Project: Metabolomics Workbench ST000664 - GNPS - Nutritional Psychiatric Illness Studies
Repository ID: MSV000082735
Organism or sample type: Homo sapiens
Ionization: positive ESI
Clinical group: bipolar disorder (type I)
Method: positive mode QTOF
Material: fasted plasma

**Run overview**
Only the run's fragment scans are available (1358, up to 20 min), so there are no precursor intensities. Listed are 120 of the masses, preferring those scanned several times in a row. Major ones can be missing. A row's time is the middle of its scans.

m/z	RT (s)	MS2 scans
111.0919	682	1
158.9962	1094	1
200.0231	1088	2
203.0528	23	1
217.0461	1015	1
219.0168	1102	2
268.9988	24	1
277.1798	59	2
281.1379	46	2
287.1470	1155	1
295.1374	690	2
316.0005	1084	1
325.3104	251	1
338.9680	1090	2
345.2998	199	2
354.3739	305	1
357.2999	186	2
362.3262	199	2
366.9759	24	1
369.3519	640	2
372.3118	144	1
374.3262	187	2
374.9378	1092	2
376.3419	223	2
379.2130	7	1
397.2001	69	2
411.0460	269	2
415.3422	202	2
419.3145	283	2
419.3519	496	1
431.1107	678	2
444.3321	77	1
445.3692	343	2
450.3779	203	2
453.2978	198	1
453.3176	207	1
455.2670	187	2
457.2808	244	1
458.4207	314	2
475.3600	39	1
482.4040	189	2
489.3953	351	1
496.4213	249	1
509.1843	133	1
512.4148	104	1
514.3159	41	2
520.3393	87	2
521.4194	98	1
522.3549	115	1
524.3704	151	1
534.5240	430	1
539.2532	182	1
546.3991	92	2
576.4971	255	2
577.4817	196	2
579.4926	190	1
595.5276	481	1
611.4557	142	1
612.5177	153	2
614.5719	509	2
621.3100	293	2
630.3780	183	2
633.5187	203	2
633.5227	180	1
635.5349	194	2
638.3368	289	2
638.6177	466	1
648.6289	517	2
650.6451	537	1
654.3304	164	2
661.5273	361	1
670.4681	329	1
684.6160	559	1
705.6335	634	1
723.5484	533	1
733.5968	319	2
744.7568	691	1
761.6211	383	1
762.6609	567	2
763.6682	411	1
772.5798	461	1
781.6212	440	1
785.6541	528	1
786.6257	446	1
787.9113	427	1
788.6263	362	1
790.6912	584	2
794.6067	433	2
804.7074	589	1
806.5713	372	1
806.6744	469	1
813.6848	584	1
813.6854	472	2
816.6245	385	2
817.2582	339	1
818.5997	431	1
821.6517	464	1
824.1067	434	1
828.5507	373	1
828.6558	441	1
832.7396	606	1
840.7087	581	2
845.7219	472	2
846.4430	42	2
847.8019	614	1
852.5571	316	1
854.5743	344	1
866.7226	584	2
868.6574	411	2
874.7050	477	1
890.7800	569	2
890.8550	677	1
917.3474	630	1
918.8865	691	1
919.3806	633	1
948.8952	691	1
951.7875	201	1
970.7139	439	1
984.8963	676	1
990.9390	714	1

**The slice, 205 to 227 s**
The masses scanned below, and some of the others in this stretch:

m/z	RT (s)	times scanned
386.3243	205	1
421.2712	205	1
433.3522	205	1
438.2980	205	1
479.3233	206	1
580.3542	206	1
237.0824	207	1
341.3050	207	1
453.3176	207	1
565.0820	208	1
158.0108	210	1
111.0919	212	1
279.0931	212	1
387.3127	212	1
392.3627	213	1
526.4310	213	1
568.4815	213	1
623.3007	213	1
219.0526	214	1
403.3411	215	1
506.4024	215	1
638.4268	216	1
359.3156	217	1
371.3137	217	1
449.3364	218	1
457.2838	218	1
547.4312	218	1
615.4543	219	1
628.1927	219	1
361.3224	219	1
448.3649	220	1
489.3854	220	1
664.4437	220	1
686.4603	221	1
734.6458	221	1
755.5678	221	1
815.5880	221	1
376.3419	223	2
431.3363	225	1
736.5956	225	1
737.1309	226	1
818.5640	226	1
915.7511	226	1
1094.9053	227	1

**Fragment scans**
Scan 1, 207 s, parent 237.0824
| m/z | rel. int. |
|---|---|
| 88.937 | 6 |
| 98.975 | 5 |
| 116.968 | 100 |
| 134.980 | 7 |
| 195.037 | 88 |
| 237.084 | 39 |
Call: Reads as inorganic or metal-containing ion.

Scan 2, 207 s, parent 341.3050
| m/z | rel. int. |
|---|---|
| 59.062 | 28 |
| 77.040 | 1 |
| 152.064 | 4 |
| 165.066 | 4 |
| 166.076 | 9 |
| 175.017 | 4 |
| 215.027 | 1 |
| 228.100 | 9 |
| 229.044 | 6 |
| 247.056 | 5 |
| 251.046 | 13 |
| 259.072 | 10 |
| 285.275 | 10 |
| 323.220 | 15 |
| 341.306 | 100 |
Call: Best ion formula, uncertain: C21H41O3+. Another ion of the same compound would help confirm this.

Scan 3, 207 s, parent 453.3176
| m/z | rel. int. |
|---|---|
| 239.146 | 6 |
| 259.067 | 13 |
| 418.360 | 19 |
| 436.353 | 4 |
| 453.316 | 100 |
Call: Ion formula C24H46NaO6+; adduct and structure open. Another ion of the same compound would help confirm this.

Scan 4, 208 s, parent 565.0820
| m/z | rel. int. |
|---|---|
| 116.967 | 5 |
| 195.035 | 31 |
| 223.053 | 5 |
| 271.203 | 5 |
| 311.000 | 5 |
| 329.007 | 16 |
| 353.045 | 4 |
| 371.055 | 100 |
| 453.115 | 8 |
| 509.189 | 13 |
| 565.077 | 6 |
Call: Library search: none. Tentative formulas, best first: C16H27N2O16P2+, score 0.10.

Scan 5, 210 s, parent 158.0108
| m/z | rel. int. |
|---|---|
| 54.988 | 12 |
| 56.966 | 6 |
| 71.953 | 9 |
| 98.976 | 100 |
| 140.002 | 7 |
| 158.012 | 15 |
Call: Reads as inorganic or metal-containing ion.

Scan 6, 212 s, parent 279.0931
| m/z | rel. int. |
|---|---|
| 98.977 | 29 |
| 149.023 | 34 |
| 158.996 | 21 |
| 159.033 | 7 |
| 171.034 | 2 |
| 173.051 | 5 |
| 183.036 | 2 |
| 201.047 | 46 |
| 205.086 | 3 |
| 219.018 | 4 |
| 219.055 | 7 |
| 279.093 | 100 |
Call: Triphenylphosphine oxide, O=P(c1ccccc1)(c1ccccc1)c1ccccc1 or a close isomer (C18H15OP, [M+H]+).

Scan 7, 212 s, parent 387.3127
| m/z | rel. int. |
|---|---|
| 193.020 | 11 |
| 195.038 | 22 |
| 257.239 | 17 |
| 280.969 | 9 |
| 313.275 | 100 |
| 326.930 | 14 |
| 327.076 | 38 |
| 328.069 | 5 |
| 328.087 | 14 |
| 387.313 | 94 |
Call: Best ion formula, uncertain: C22H43O5+. This scan alone may not settle the call.

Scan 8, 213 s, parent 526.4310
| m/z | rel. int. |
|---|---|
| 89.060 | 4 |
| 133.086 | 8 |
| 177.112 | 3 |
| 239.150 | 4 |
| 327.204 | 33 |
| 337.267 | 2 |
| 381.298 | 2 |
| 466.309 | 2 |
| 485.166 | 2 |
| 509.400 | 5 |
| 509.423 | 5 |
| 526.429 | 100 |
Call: Likely formula C27H56O8 ([M+NH4]+, ion C27H60NO8+). Class: Organooxygen compounds.
Peaks: m/z 526.429 C27H60NO8+ (precursor) | m/z 327.204 C14H31O8+ | m/z 239.150 C10H23O6+

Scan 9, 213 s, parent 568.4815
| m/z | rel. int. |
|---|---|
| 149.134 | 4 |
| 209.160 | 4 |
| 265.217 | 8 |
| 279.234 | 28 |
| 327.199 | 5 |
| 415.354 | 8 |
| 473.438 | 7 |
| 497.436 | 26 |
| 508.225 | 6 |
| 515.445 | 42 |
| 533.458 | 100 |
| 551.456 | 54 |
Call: Best ion formula, uncertain: C30H66NO8+.

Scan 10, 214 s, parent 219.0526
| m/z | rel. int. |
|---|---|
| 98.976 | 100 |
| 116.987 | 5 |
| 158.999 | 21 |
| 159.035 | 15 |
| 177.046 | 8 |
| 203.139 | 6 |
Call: Reads as metal adduct ion.

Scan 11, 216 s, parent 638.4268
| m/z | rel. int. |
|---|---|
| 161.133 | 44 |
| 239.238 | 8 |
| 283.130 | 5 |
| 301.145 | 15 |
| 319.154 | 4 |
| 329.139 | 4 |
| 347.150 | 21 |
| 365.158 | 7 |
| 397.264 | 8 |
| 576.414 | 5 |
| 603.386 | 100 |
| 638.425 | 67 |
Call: Likely formula C35H56O9 ([M+NH4]+, ion C35H60NO9+).

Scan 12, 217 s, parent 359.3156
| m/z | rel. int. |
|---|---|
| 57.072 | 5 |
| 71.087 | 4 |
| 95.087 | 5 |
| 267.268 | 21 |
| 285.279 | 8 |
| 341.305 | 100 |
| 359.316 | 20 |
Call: [M+H]+ of C21H42O4. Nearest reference: MG 18:0; the fit is partial.
Peaks: m/z 359.316 C21H43O4+ (precursor) | m/z 341.305 C21H41O3+ | m/z 285.279 C18H37O2+ | m/z 267.268 C18H35O+ | m/z 95.087 C7H11+

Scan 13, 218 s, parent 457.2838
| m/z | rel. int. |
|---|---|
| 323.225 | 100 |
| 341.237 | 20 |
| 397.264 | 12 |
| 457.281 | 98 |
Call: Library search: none. Tentative formulas, best first: C30H37N2O2+, score 0.18. Losses from the precursor: C2H4O2 to 397.264.

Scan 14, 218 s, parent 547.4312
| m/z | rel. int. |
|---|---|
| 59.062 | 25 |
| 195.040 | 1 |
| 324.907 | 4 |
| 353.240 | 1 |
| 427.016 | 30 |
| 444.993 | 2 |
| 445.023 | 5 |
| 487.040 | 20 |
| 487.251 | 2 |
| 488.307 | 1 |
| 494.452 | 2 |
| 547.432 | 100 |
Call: Ion formula C29H59N2O7+; adduct and structure open. Another ion of the same compound would help confirm this.

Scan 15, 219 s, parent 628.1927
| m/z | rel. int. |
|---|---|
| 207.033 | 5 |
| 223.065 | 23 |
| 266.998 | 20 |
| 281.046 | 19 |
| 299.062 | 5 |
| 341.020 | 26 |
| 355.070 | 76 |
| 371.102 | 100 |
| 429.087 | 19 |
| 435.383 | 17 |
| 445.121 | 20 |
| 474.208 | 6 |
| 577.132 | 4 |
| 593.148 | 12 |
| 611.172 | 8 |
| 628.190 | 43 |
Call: Reads as siloxane background ion.

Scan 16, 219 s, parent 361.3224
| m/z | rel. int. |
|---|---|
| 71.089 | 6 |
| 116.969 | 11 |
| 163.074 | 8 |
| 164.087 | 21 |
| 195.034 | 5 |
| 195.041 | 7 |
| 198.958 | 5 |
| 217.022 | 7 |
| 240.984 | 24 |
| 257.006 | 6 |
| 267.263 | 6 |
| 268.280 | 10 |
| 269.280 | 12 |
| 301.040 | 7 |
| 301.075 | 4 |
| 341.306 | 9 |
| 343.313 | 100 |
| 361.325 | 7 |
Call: Best ion formula, uncertain: C21H43O4+. The selected precursor is its M+2 isotope peak.

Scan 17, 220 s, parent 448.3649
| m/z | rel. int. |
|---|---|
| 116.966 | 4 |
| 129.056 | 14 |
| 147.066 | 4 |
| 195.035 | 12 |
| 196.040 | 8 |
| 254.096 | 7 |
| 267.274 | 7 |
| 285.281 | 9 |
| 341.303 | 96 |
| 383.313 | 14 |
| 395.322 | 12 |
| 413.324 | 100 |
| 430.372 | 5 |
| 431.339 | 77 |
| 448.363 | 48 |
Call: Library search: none. Formula: undetermined. Losses from the precursor: NH3 to 431.339. By mass alone: 129.056 C6H9O3+.

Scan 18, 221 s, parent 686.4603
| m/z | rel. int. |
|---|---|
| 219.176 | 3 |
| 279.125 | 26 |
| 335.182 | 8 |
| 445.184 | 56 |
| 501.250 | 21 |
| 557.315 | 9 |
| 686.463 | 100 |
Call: Likely formula C40H60O8 ([M+NH4]+, ion C40H64NO8+).
Structure candidates for C40H60O8 [M+NH4]+, most likely first: 0.17 CC(C)(C)c1cc(CCC(=O)OCC2(COC(=O)CCc3cc(C(C)(C)C)c(O)c(C(C)(C)C)c3)COCOC2)cc(C(C)(C)C)c1O (in silico) | 0.83 other
Peaks: m/z 686.463 C40H64NO8+ (precursor) | m/z 557.315 C32H45O8+ | m/z 501.250 C28H37O8+ | m/z 445.184 C24H29O8+ | m/z 335.182 C26H23+ | m/z 279.125 C15H19O5+ | m/z 219.176 C15H23O+

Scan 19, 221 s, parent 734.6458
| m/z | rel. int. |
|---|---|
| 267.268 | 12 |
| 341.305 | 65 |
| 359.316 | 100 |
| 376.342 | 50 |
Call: Elutes with scan 12, and the two masses fit one molecule, C21H42O4, as [M+H]+ there and [2M+NH4]+ here. Tentatively the lipid MG 18:0 (C21H42O4, [2M+NH4]+). Another ion of the same compound would help confirm this.
Peaks: m/z 376.342 C21H46NO4+ | m/z 359.316 C21H43O4+ | m/z 341.305 C21H41O3+ | m/z 267.268 C18H35O+

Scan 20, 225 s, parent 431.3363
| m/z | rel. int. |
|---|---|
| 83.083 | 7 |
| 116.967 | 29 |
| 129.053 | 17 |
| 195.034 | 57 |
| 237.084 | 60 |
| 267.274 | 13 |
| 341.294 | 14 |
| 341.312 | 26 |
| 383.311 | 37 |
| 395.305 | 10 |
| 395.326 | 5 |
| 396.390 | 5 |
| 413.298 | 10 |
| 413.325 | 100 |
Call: Best ion formula, uncertain: C24H47O6+.

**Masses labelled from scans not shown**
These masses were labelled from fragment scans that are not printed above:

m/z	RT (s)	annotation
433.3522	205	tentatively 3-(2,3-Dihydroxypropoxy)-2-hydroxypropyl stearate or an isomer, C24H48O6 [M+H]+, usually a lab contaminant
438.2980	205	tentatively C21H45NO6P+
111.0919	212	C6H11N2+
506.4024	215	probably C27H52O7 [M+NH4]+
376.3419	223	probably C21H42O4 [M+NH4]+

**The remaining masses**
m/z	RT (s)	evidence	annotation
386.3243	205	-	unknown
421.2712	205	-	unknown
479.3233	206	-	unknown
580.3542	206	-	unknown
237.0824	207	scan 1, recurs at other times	probably an inorganic or metal-containing ion (perhaps background, or a peak's tail)
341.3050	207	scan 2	tentatively C21H41O3+
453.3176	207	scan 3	probably C24H46NaO6+
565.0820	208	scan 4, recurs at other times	unknown (perhaps background, or a peak's tail)
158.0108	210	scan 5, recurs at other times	probably an inorganic or metal-containing ion (perhaps background, or a peak's tail)
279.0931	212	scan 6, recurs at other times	likely Triphenylphosphine oxide or an isomer, C18H15OP [M+H]+, usually a lab contaminant (perhaps background, or a peak's tail)
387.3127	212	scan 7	tentatively C22H43O5+
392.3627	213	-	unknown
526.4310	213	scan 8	probably C27H56O8 [M+NH4]+
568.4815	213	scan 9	tentatively C30H66NO8+
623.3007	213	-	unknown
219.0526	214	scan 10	probably a metal adduct ion
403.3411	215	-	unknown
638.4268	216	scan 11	probably C35H56O9 [M+NH4]+
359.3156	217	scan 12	tentatively MG 18:0 or an isomer, C21H42O4 [M+H]+
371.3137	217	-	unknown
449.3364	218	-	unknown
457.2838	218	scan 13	unknown
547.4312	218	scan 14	probably C29H59N2O7+
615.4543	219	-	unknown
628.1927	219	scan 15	probably a siloxane background ion
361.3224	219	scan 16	perhaps an isotope peak of C21H43O4+
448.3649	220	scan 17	unknown
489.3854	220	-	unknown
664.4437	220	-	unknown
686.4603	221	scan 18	probably C40H60O8 [M+NH4]+
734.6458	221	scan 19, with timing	probably [2M+NH4]+ of the molecule that gives 359.3156 (tentatively MG 18:0 or an isomer)
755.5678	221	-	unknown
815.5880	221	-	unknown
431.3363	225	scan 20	tentatively C24H47O6+
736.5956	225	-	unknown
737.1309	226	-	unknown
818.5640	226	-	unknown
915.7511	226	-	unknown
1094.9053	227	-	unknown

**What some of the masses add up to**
- At 217 s, 2 masses probably come from one molecule, tentatively MG 18:0 or an isomer (C21H42O4): 359.3156 [M+H]+ and 734.6458 [2M+NH4]+.